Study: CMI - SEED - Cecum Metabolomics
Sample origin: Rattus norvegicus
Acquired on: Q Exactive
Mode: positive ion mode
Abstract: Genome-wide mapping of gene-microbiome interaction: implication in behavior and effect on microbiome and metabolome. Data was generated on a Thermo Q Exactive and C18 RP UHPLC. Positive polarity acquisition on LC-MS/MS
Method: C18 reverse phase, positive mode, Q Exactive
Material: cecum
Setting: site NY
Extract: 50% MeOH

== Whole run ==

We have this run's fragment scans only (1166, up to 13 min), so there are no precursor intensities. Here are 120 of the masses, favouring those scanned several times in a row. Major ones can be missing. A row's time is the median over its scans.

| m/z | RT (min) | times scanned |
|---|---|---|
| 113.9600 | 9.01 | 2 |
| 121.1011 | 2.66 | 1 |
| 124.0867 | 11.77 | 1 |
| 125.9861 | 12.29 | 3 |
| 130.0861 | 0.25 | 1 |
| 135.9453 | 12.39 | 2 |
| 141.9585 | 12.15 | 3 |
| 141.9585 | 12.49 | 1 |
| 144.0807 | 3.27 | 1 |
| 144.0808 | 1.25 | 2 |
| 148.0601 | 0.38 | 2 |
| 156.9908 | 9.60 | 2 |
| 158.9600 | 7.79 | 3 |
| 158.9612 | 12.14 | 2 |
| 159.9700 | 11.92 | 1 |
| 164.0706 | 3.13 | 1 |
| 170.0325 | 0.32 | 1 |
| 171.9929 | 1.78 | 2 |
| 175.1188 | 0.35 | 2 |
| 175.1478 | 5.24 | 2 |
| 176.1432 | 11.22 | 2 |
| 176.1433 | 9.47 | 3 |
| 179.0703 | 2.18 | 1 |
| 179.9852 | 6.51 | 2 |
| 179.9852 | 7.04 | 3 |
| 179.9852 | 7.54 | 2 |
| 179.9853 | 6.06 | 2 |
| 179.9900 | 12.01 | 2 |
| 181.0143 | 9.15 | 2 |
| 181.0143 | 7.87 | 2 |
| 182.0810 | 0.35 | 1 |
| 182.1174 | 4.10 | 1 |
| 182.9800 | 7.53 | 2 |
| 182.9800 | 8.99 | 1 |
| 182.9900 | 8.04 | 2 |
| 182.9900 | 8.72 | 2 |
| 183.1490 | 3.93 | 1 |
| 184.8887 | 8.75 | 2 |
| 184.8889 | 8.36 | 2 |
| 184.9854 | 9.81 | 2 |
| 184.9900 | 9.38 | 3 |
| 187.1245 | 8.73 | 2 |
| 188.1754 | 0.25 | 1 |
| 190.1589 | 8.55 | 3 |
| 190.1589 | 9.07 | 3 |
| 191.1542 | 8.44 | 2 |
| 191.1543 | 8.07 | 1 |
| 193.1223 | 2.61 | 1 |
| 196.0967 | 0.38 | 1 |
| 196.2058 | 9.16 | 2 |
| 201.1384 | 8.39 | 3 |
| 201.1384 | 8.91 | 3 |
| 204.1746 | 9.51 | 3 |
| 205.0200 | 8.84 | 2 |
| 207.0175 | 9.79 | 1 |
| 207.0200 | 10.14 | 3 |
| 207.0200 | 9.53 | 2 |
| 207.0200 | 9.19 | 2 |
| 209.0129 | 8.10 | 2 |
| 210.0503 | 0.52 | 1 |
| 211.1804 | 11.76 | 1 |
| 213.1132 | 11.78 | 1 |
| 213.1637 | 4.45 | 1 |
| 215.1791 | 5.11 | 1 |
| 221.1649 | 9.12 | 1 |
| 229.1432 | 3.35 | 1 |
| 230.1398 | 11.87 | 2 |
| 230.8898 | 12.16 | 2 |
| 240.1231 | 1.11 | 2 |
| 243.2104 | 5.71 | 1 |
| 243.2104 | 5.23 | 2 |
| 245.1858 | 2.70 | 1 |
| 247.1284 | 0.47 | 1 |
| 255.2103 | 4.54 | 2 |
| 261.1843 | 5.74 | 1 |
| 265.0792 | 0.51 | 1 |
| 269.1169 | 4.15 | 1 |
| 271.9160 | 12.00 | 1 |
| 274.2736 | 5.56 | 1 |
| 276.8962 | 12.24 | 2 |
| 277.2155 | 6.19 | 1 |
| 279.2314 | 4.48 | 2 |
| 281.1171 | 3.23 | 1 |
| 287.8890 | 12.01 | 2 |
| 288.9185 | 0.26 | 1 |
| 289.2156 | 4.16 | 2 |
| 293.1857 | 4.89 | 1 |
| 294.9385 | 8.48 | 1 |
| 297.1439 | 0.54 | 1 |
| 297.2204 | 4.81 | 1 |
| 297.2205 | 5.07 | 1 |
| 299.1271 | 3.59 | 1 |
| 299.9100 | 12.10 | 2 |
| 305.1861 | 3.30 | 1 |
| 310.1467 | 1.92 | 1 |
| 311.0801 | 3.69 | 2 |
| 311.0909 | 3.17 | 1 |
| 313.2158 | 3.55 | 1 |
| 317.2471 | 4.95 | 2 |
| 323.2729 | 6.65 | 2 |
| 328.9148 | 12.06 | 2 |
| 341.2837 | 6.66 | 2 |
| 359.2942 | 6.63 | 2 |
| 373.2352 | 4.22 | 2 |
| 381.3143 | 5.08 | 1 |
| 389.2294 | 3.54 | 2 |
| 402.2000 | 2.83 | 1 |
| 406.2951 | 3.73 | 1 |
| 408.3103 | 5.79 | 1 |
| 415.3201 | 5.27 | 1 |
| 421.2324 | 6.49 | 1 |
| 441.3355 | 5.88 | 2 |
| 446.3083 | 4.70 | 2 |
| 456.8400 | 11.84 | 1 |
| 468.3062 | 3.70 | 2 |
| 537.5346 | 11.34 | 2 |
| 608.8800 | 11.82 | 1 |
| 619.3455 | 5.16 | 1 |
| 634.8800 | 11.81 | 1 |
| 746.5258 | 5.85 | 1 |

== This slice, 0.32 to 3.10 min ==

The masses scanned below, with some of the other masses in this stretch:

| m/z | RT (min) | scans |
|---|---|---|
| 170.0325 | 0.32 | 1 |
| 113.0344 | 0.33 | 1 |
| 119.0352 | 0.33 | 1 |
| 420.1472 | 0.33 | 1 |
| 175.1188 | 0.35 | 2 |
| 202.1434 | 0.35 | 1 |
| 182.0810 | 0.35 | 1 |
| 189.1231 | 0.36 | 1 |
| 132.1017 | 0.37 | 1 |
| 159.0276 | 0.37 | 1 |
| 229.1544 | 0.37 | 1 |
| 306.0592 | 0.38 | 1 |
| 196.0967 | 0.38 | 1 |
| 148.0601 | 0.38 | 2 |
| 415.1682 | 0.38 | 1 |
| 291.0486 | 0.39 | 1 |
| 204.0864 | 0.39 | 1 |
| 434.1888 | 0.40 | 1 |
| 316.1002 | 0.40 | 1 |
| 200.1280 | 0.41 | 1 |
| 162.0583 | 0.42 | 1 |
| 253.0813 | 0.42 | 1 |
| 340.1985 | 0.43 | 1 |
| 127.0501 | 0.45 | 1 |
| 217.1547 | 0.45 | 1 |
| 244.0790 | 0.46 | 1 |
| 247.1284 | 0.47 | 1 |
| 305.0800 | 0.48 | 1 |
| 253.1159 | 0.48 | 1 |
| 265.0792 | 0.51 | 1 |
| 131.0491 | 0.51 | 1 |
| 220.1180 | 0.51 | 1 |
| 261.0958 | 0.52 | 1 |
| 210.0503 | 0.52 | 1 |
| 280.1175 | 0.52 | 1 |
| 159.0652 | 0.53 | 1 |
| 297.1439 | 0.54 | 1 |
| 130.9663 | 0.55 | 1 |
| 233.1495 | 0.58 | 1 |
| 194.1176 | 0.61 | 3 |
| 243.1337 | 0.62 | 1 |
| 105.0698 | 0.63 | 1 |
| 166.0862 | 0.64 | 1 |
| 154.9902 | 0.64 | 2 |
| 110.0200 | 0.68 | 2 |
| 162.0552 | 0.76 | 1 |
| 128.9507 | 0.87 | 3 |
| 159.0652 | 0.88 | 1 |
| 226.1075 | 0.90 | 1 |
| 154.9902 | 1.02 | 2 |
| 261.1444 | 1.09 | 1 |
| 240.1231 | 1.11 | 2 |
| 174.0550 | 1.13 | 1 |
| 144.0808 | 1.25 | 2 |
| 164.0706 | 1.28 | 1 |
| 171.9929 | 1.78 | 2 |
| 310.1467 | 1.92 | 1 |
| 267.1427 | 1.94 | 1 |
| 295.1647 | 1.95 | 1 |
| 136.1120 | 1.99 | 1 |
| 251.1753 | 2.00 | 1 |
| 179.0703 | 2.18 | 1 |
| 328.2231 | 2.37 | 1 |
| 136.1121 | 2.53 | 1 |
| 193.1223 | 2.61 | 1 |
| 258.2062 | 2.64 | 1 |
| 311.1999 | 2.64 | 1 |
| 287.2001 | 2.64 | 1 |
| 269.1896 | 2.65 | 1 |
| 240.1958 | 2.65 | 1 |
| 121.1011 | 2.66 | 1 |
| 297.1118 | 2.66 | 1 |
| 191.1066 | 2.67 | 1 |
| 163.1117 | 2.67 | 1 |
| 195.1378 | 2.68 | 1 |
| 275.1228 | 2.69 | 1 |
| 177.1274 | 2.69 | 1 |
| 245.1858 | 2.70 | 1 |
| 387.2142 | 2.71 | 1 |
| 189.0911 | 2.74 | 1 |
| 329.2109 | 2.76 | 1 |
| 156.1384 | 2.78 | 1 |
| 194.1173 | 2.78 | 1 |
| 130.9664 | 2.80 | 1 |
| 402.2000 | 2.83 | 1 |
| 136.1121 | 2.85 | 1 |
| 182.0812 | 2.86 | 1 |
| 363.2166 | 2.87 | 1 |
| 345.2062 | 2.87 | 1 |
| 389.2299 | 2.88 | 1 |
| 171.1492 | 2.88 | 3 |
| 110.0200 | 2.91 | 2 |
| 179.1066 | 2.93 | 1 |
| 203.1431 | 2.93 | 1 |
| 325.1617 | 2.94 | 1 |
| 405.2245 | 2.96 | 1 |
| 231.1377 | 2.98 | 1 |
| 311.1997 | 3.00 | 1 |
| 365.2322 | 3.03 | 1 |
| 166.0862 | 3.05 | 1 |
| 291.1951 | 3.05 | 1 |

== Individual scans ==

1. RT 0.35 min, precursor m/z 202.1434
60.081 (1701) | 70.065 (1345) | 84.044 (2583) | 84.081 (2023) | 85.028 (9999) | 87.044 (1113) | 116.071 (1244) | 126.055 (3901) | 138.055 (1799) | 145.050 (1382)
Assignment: Ion formula probably C10H20NO3+. (p = 0.81).
Peak assignments:
  116.071 C5H10NO2+ (loss of C5H10O)
  87.044 C4H7O2+
  85.028 C4H5O2+
  84.081 C5H10N+
  84.044 C4H6NO+
  70.065 C4H8N+
  60.081 C3H10N+

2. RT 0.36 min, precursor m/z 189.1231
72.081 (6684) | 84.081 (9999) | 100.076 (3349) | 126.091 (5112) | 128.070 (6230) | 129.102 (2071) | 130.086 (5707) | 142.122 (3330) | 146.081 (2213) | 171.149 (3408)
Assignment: Ion C8H17N2O3+, likely [M+H]+ of C8H16N2O3; structure open. (p = 0.82).
Peak assignments:
  146.081 C6H12NO3+ (loss of C2H5N)
  130.086 C6H12NO2+ (loss of C2H5NO)
  129.102 C6H13N2O+ (loss of C2H4O2)
  128.070 C6H10NO2+ (loss of C2H7NO)
  126.091 C7H12NO+ (loss of CH5NO2)
  100.076 C5H10NO+ (loss of C3H7NO2)
  84.081 C5H10N+
  72.081 C4H10N+
Ranked candidates for C8H16N2O3 [M+H]+:
  N-alpha-acetyllysine, CC(=O)NC(CCCCN)C(=O)O, p=0.11
  not listed, p=0.89

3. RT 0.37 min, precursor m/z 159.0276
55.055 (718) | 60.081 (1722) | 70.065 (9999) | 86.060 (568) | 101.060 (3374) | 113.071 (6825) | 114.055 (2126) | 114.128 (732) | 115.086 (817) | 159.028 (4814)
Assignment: The ion is C5H4N4NaO+. Possibly formed in the source. Much of the strong signal is not assigned to this ion.

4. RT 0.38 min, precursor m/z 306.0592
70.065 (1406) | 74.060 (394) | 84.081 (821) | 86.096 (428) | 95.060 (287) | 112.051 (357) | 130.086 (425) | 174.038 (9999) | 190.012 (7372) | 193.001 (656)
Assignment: Ion formula probably C10H13KN5O4+. This ion alone may not settle the call. (p = 0.56).
Peak assignments:
  193.001 C6H6KN2O3+
  130.086 C6H12NO2+
  84.081 C5H10N+
  70.065 C4H8N+

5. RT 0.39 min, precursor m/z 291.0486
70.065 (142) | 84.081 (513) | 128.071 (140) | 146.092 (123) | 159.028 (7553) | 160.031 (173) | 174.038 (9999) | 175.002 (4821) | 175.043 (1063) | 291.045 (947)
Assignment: Formula candidates: C8H12N4O6P+, score 0.29. Small ions: 84.081 C5H10N+.

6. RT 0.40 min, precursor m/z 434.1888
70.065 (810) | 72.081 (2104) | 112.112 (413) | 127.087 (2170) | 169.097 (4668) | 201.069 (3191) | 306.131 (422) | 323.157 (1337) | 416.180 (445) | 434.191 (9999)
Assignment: Ion C17H32N5O4S2+, likely [M+H]+ of C17H31N5O4S2; structure open. (p = 0.85).
Peak assignments:
  434.191 C17H32N5O4S2+ precursor
  416.180 C17H30N5O3S2+ (loss of H2O)
  323.157 C12H27N4O2S2+
  306.131 C12H24N3O2S2+
  169.097 C8H13N2O2+
  127.087 C6H11N2O+
  112.112 C7H14N+
  72.081 C4H10N+
  70.065 C4H8N+

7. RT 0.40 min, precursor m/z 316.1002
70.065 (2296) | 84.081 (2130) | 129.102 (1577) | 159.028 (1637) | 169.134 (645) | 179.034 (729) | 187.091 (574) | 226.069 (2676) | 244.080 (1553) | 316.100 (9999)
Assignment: [M+Na]+ of C11H19NO8; probably N-Acetylmuramic Acid, CC(=O)NC1C(O)OC(CO)C(O)C1OC(C)C(=O)O or a near isomer. (p = 0.81). Class: Organooxygen compounds.
Peak assignments:
  316.100 C11H19NNaO8+ precursor
  244.080 C8H15NNaO6+ (loss of C3H4O2)
  226.069 C8H13NNaO5+ (loss of C3H6O3)
  179.034 C9H7O4+
  84.081 C5H10N+
  70.065 C4H8N+
Ranked candidates for C11H19NO8 [M+Na]+:
  N-Acetylmuramic Acid, CC(=O)NC1C(O)OC(CO)C(O)C1OC(C)C(=O)O, p=0.60
  CC(=O)NC1C(O)OC(CO)C(O)C1OCCC(=O)O, p=0.04
  not listed, p=0.36

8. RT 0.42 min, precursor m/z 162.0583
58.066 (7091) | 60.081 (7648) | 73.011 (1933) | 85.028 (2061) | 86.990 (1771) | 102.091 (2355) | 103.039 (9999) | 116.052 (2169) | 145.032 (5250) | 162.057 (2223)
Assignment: Ion C6H12NO2S+, likely [M+H]+ of C6H11NO2S; structure open. (p = 0.86). Class: Carboxylic acids and derivatives.
Peak assignments:
  162.057 C6H12NO2S+ precursor
  145.032 C6H9O2S+ (loss of NH3)
  116.052 C5H10NS+ (loss of CH2O2)
  102.091 C5H12NO+ (loss of COS)
  86.990 C3H3OS+ (loss of C3H9NO)
  85.028 C4H5O2+ (loss of C2H7NS)
  73.011 C3H5S+ (loss of C3H7NO2)
  60.081 C3H10N+
  58.066 C3H8N+
Ranked candidates for C6H11NO2S [M+H]+:
  CC1(C)NC(C(=O)O)CS1, p=0.13
  2-ethyl-1,3-thiazolidine-4-carboxylic acid, CCC1NC(C(=O)O)CS1, p=0.12
  not listed, p=0.75

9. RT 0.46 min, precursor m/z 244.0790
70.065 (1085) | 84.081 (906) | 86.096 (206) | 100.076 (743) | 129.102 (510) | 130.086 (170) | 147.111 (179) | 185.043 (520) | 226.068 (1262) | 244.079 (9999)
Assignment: Ion formula probably C8H15NNaO6+. (p = 0.66).
Peak assignments:
  244.079 C8H15NNaO6+ precursor
  226.068 C8H13NNaO5+ (loss of H2O)
  185.043 C8H9O5+
  130.086 C6H12NO2+
  100.076 C5H10NO+
  86.096 C5H12N+
  84.081 C5H10N+
  70.065 C4H8N+

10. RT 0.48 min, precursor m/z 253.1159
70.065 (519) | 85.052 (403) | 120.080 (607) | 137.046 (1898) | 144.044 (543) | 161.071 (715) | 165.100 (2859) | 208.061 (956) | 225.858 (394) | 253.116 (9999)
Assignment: Likely N,N'-Diacetyl-lysine, CC(=O)NCCCCC(NC(C)=O)C(=O)O (C10H18N2O4, [M+Na]+). (p = 0.70). Class: Carboxylic acids and derivatives. This scan alone may not settle the call.
Peak assignments:
  253.116 C10H18N2NaO4+ precursor
  165.100 C7H14N2NaO+ (loss of C3H4O3)
  161.071 C9H9N2O+
  144.044 C9H6NO+
  120.080 C8H10N+
  70.065 C4H8N+
Ranked candidates for C10H18N2O4 [M+Na]+:
  N,N'-Diacetyl-lysine, CC(=O)NCCCCC(NC(C)=O)C(=O)O, p=0.70
  not listed, p=0.30

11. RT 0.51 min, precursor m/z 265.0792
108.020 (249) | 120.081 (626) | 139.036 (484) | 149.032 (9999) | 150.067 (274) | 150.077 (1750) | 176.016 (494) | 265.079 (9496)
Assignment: Likely Thymidine, Cc1cn(C2CC(O)C(CO)O2)c(=O)[nH]c1=O (C10H14N2O5, [M+Na]+). (p = 0.80).
Peak assignments:
  265.079 C10H14N2NaO5+ precursor
  149.032 C5H6N2NaO2+
  139.036 C5H8NaO3+
  120.081 C8H10N+
Ranked candidates for C10H14N2O5 [M+Na]+:
  Thymidine, Cc1cn(C2CC(O)C(CO)O2)c(=O)[nH]c1=O, p=0.80
  not listed, p=0.20

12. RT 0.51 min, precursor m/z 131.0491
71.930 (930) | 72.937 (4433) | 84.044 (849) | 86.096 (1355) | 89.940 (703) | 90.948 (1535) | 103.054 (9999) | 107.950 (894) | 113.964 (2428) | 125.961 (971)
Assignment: Mass differences fit CO to 103.054. Small ions: 103.054 C8H7+.

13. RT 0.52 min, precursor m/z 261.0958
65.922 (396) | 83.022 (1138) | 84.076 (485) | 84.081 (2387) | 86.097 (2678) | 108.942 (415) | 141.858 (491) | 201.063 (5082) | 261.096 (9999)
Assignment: Small ions: 86.097 C5H12N+, 84.081 C5H10N+. Often a marker: 86.097 (leucine or isoleucine immonium), 84.081 (lysine or pipecolate immonium); isomers are possible.

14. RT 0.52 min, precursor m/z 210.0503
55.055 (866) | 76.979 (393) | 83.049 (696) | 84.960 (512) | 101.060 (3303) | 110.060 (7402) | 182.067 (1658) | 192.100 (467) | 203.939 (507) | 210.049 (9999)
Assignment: Small ions: 110.060 C6H8NO+, 83.049 C5H7O+, 55.055 C4H7+.

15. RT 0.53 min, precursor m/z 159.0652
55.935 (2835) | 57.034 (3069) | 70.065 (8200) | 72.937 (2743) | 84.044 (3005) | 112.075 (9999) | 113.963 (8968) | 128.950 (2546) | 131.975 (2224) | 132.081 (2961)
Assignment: Small ions: 84.044 C4H6NO+, 57.034 C3H5O+. Often a marker: 84.044 (glutamate or glutamine fragment); isomers are possible.

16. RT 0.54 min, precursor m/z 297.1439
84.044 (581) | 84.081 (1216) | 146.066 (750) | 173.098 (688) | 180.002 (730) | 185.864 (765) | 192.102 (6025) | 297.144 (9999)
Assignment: Ion formula probably C14H21N2O5+. (p = 0.67).
Peak assignments:
  297.144 C14H21N2O5+ precursor
  192.102 C11H14NO2+
  84.081 C5H10N+
  84.044 C4H6NO+

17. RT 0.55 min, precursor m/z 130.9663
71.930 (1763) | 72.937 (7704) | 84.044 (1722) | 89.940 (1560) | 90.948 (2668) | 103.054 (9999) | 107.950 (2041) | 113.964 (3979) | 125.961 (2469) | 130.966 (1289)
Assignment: Likely iron adduct ion: FeC2H5NO2+. (p = 0.97)

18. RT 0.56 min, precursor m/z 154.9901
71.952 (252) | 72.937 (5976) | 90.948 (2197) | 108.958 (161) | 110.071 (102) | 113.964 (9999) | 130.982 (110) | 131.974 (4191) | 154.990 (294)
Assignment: Likely inorganic or metal-containing ion. (p = 0.80)

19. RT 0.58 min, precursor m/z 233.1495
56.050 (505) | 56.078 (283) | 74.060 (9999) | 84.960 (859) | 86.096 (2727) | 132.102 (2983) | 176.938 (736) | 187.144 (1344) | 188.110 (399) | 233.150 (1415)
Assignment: Ion C10H21N2O4+, likely [M+H]+ of C10H20N2O4; structure open. (p = 0.97).
Peak assignments:
  233.150 C10H21N2O4+ precursor
  187.144 C9H19N2O2+ (loss of CH2O2)
  132.102 C6H14NO2+
  86.096 C5H12N+
  74.060 C3H8NO+
  56.050 C3H6N+

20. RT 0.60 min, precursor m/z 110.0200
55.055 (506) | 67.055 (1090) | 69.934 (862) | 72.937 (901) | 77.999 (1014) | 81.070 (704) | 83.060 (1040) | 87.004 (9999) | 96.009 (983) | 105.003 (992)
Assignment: Likely inorganic or metal-containing ion. This scan alone may not settle the call. (p = 0.90)

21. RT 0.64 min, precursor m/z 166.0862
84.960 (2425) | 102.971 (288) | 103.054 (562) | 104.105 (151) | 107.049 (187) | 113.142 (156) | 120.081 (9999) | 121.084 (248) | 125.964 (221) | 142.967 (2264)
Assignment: Likely Phenylalanine, NC(Cc1ccccc1)C(=O)O (C9H11NO2, [M+H]+). This scan alone may not settle the call. (p = 0.81).
Peak assignments:
  120.081 C8H10N+ phenylalanine immonium
  103.054 C8H7+ (loss of CH5NO2)
Ranked candidates for C9H11NO2 [M+H]+:
  Phenylalanine, NC(Cc1ccccc1)C(=O)O, p=0.81
  not listed, p=0.19

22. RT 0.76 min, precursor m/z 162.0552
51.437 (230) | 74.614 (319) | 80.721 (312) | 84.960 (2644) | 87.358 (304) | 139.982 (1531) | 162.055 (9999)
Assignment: Ion formula probably C9H8NO2+. This scan alone may not settle the call.

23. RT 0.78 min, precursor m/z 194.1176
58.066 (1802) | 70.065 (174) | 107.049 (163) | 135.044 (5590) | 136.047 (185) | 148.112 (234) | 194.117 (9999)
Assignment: Tentatively (4-carboxyphenyl)methyl-trimethylazanium, C[N+](C)(C)Cc1ccc(C(=O)O)cc1 (C11H16NO2, [M]+). (p = 0.58).
Peak assignments:
  194.117 C11H16NO2+ precursor
  148.112 C10H14N+ (loss of CH2O2)
  135.044 C8H7O2+ (loss of C3H9N)
  58.066 C3H8N+
Ranked candidates for C11H16NO2 [M]+:
  (4-carboxyphenyl)methyl-trimethylazanium, C[N+](C)(C)Cc1ccc(C(=O)O)cc1, p=0.58
  (3-carboxyphenyl)methyl-trimethylazanium, C[N+](C)(C)Cc1cccc(C(=O)O)c1, p=0.06
  not listed, p=0.36

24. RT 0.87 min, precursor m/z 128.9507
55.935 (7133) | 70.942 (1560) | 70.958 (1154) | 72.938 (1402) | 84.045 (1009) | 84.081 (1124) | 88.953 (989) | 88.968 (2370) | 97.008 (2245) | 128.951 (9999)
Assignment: Likely inorganic or metal-containing ion. (p = 0.80)

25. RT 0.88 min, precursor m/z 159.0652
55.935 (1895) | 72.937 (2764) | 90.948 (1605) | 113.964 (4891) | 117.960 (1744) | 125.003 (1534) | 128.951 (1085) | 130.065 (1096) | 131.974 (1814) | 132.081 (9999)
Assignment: No annotation.

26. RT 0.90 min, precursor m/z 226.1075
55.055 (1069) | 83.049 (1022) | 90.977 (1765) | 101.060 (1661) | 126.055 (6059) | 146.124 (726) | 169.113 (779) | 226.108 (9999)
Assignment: Ion formula probably C11H16NO4+. (p = 0.63).
Peak assignments:
  226.108 C11H16NO4+ precursor
  126.055 C6H8NO2+
  101.060 C5H9O2+
  83.049 C5H7O+
  55.055 C4H7+
Ranked candidates for C11H15NO4 [M+H]+:
  5-(3-hydroxy-2-methyl-4-oxo-1-pyridinyl)pentanoic acid, Cc1c(O)c(=O)ccn1CCCCC(=O)O, p=0.35
  not listed, p=0.65

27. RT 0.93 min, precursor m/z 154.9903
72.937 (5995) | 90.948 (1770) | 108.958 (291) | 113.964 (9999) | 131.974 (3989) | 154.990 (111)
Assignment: Likely inorganic or metal-containing ion. (p = 0.80)

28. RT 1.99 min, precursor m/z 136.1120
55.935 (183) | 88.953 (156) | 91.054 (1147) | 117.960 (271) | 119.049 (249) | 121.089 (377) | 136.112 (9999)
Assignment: The ion is C9H14N+. (p = 1.00).
Peak assignments:
  136.112 C9H14N+ precursor
  121.089 C8H11N+•
  91.054 C7H7+ (loss of C2H7N)

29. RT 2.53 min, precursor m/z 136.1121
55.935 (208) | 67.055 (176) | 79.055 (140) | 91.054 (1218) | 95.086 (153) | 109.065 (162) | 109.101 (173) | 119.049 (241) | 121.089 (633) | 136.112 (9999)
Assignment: The ion is C9H14N+. (p = 1.00).
Peak assignments:
  136.112 C9H14N+ precursor
  121.089 C8H11N+•
  109.101 C8H13+ (loss of HCN)
  95.086 C7H11+ (loss of C2H3N)
  91.054 C7H7+ (loss of C2H7N)
  79.055 C6H7+ (loss of C3H7N)
  67.055 C5H7+ (loss of C4H7N)

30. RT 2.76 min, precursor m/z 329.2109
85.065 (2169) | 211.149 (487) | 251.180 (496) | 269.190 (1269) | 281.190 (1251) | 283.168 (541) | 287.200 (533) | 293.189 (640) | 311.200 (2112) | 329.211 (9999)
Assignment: Mass differences fit H2O to 311.200, 2 H2O to 293.189, C2H2O to 287.200, C2H4O2 to 269.190. Small ions: 85.065 C5H9O+.

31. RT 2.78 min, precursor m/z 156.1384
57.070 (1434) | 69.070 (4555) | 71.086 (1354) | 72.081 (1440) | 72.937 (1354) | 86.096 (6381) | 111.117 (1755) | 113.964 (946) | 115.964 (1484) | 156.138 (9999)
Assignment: A weak lead: FA 9:1 amide, C9H17NO, [M+H]+. (p = 0.56).
Peak assignments:
  156.138 C9H18NO+ precursor
  111.117 C8H15+ (loss of CH3NO)
  86.096 C5H12N+ (loss of C4H6O)
  72.081 C4H10N+ (loss of C5H8O)
  71.086 C5H11+ (loss of C4H7NO)
  69.070 C5H9+ (loss of C4H9NO)
  57.070 C4H9+ (loss of C5H9NO)

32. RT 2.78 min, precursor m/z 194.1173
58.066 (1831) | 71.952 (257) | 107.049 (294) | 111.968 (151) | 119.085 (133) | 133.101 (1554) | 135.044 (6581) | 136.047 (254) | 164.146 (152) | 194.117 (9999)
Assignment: Tentatively (4-carboxyphenyl)methyl-trimethylazanium, C[N+](C)(C)Cc1ccc(C(=O)O)cc1 (C11H16NO2, [M]+). (p = 0.56).
Peak assignments:
  194.117 C11H16NO2+ precursor
  135.044 C8H7O2+ (loss of C3H9N)
  133.101 C10H13+ (loss of CH3NO2)
  107.049 C7H7O+ (loss of C4H9NO)
  58.066 C3H8N+
Ranked candidates for C11H16NO2 [M]+:
  (4-carboxyphenyl)methyl-trimethylazanium, C[N+](C)(C)Cc1ccc(C(=O)O)cc1, p=0.56
  (3-carboxyphenyl)methyl-trimethylazanium, C[N+](C)(C)Cc1cccc(C(=O)O)c1, p=0.06
  not listed, p=0.38

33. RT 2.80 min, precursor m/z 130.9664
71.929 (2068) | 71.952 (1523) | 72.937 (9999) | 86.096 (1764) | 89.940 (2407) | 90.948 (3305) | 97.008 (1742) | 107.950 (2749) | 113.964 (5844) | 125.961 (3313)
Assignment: Likely inorganic or metal-containing ion. (p = 0.80)

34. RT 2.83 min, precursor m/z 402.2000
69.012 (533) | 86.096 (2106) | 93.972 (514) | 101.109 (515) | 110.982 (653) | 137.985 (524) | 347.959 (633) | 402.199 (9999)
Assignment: The ion is C19H29N3NaO5+. This ion alone may not settle the call.

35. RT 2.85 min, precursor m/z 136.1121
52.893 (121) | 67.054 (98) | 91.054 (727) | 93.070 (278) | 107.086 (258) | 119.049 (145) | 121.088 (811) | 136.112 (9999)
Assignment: The ion is C9H14N+. (p = 1.00).
Peak assignments:
  136.112 C9H14N+ precursor
  121.088 C8H11N+•
  107.086 C8H11+ (loss of CH3N)
  93.070 C7H9+ (loss of C2H5N)
  91.054 C7H7+ (loss of C2H7N)
  67.054 C5H7+ (loss of C4H7N)

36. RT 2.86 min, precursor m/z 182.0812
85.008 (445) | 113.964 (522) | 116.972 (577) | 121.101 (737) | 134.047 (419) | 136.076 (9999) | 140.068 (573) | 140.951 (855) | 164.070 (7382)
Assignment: Ion C9H12NO3+, likely [M+H]+ of C9H11NO3; structure open. (p = 0.88).
Peak assignments:
  164.070 C9H10NO2+ (loss of H2O)
  136.076 C8H10NO+ (loss of CH2O2)
Ranked candidates for C9H11NO3 [M+H]+:
  Tyrosine, NC(Cc1ccc(O)cc1)C(=O)O, p=0.13
  not listed, p=0.87

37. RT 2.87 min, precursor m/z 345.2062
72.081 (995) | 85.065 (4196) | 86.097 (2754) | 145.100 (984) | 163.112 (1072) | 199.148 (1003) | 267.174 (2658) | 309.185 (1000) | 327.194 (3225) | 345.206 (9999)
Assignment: Mass differences fit 2 H2O to 309.185, C6H10O4 to 199.148. Small ions: 163.112 C11H15O+, 145.100 C11H13+, 86.097 C5H12N+, 85.065 C5H9O+, 72.081 C4H10N+. Often a marker: 86.097 (leucine or isoleucine immonium); isomers are possible.

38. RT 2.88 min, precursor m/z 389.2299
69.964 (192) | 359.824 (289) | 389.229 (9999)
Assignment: Ion formula probably C21H34NaO5+. This scan alone may not settle the call.

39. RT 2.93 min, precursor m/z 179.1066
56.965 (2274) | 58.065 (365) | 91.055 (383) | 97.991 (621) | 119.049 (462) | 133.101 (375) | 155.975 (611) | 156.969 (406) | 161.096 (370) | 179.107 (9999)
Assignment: The ion is C11H15O2+. This scan alone may not settle the call.

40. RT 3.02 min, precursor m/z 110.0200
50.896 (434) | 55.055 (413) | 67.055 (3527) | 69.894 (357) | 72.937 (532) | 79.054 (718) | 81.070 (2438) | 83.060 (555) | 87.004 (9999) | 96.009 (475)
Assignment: Likely inorganic or metal-containing ion. This scan alone may not settle the call. (p = 0.90)

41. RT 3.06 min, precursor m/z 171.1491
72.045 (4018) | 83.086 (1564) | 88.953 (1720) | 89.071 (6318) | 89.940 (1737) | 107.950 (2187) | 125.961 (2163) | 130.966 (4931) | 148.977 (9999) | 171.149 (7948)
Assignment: Ion formula probably C9H19N2O+. Much of the strong signal is not assigned to this ion.

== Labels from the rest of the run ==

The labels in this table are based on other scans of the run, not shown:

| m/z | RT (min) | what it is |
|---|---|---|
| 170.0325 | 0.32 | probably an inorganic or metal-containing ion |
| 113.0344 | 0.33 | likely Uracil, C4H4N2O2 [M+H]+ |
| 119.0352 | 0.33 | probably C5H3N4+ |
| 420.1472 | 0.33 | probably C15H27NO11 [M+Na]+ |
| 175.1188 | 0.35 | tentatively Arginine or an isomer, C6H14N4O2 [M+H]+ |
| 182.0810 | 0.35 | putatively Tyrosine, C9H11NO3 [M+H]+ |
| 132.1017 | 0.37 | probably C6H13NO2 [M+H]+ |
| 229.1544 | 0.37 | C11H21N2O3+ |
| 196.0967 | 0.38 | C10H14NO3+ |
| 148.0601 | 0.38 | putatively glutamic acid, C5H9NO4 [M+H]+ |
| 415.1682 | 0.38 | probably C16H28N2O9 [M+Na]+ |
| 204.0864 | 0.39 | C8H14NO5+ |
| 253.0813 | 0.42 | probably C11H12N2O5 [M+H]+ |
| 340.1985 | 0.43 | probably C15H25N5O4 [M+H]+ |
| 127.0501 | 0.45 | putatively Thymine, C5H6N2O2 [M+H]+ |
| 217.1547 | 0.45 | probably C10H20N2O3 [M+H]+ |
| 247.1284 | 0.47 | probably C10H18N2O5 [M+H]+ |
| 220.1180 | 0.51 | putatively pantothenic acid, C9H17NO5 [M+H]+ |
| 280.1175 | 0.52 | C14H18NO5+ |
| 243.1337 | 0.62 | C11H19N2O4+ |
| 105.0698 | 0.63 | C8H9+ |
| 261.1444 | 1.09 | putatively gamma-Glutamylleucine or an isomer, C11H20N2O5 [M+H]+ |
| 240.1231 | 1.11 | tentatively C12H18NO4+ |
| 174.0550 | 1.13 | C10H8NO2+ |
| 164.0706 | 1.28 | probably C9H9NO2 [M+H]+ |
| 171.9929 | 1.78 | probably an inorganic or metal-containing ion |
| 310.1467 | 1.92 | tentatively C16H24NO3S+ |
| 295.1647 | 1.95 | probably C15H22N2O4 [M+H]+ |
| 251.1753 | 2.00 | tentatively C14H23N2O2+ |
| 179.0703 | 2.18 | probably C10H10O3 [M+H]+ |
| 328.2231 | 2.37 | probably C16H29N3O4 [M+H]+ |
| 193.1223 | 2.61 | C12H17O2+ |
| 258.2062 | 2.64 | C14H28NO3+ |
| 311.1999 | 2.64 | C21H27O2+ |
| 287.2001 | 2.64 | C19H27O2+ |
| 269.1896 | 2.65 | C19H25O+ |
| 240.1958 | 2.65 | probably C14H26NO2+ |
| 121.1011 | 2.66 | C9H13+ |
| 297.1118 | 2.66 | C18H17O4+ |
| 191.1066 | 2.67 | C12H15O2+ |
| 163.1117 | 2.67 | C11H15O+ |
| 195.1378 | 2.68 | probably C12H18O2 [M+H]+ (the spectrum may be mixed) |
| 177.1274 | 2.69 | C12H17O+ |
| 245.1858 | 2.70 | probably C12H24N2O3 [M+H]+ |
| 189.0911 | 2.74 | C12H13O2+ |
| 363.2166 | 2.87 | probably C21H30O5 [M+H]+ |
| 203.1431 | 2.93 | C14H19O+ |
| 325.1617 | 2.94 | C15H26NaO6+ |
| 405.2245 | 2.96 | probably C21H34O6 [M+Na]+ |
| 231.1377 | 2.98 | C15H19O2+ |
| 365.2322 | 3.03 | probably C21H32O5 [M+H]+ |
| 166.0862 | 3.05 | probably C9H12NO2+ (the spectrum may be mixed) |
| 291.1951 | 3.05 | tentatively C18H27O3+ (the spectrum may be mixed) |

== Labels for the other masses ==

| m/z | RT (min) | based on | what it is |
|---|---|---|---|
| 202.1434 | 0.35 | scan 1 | tentatively C10H20NO3+ |
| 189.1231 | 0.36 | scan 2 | probably C8H16N2O3 [M+H]+ |
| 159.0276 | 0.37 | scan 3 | probably C5H4N4NaO+ (the spectrum may be mixed) |
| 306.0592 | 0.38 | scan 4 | tentatively C10H13KN5O4+ |
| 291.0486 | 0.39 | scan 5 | unknown |
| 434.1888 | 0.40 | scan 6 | probably C17H31N5O4S2 [M+H]+ |
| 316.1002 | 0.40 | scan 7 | likely N-Acetylmuramic Acid or an isomer, C11H19NO8 [M+Na]+ |
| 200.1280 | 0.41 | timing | probably [M+H-NH3]+ of the molecule that gives 217.1547 (C10H20N2O3) |
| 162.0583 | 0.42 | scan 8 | probably C6H11NO2S [M+H]+ |
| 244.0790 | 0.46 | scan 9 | tentatively C8H15NNaO6+ |
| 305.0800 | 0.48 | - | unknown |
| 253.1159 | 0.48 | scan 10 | likely N,N'-Diacetyl-lysine, C10H18N2O4 [M+Na]+ |
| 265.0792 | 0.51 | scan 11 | likely Thymidine, C10H14N2O5 [M+Na]+ |
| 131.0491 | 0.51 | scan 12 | unknown |
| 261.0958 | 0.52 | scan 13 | unknown |
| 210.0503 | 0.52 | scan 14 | unknown |
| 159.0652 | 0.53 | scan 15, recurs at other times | unknown (perhaps background, or a peak's tail) |
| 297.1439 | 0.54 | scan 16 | tentatively C14H21N2O5+ |
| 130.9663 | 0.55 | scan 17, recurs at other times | probably an iron adduct ion (perhaps background, or a peak's tail) |
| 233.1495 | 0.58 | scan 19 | probably C10H20N2O4 [M+H]+ |
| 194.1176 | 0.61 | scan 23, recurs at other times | tentatively (4-carboxyphenyl)methyl-trimethylazanium, C11H16NO2 [M]+, usually a lab contaminant (perhaps background, or a peak's tail) |
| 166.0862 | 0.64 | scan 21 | likely Phenylalanine, C9H11NO2 [M+H]+ |
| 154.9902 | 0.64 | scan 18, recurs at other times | probably an inorganic or metal-containing ion (perhaps background, or a peak's tail) |
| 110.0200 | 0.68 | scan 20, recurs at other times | probably an inorganic or metal-containing ion (perhaps background, or a peak's tail) |
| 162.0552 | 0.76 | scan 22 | tentatively C9H8NO2+ |
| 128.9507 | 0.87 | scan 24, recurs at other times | probably an inorganic or metal-containing ion (perhaps background, or a peak's tail) |
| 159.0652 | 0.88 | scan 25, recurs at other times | unknown (perhaps background, or a peak's tail) |
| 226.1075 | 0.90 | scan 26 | tentatively C11H16NO4+ |
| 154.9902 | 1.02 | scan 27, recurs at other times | probably an inorganic or metal-containing ion (perhaps background, or a peak's tail) |
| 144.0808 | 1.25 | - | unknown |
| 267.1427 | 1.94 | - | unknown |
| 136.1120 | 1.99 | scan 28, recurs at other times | C9H14N+ (perhaps background, or a peak's tail) |
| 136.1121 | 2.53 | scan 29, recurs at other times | C9H14N+ (perhaps background, or a peak's tail) |
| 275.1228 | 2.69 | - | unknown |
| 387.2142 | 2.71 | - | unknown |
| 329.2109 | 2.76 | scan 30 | unknown |
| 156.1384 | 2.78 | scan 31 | tentatively FA 9:1 amide, C9H17NO [M+H]+ |
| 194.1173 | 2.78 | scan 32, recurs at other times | tentatively (4-carboxyphenyl)methyl-trimethylazanium, C11H16NO2 [M]+, usually a lab contaminant (perhaps background, or a peak's tail) |
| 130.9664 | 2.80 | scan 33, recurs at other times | probably an inorganic or metal-containing ion (perhaps background, or a peak's tail) |
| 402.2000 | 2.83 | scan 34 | probably C19H29N3NaO5+ |
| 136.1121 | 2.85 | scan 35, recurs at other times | C9H14N+ (perhaps background, or a peak's tail) |
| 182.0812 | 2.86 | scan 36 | probably C9H11NO3 [M+H]+ |
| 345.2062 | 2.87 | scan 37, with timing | probably [M+H-H2O]+ of the molecule that gives 363.2166 (C21H30O5) |
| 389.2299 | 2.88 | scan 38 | tentatively C21H34NaO5+ |
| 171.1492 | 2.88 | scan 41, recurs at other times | tentatively C9H19N2O+ (the spectrum may be mixed) (perhaps background, or a peak's tail) |
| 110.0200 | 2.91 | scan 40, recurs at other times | probably an inorganic or metal-containing ion (perhaps background, or a peak's tail) |
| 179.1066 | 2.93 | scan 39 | probably C11H15O2+ |
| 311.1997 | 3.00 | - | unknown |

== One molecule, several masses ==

- At 0.45 min, 2 masses probably come from one molecule, C10H20N2O3: 217.1547 [M+H]+ and 200.1280 [M+H-NH3]+.
- At 2.87 min, 2 masses probably come from one molecule, C21H30O5: 363.2166 [M+H]+ and 345.2062 [M+H-H2O]+.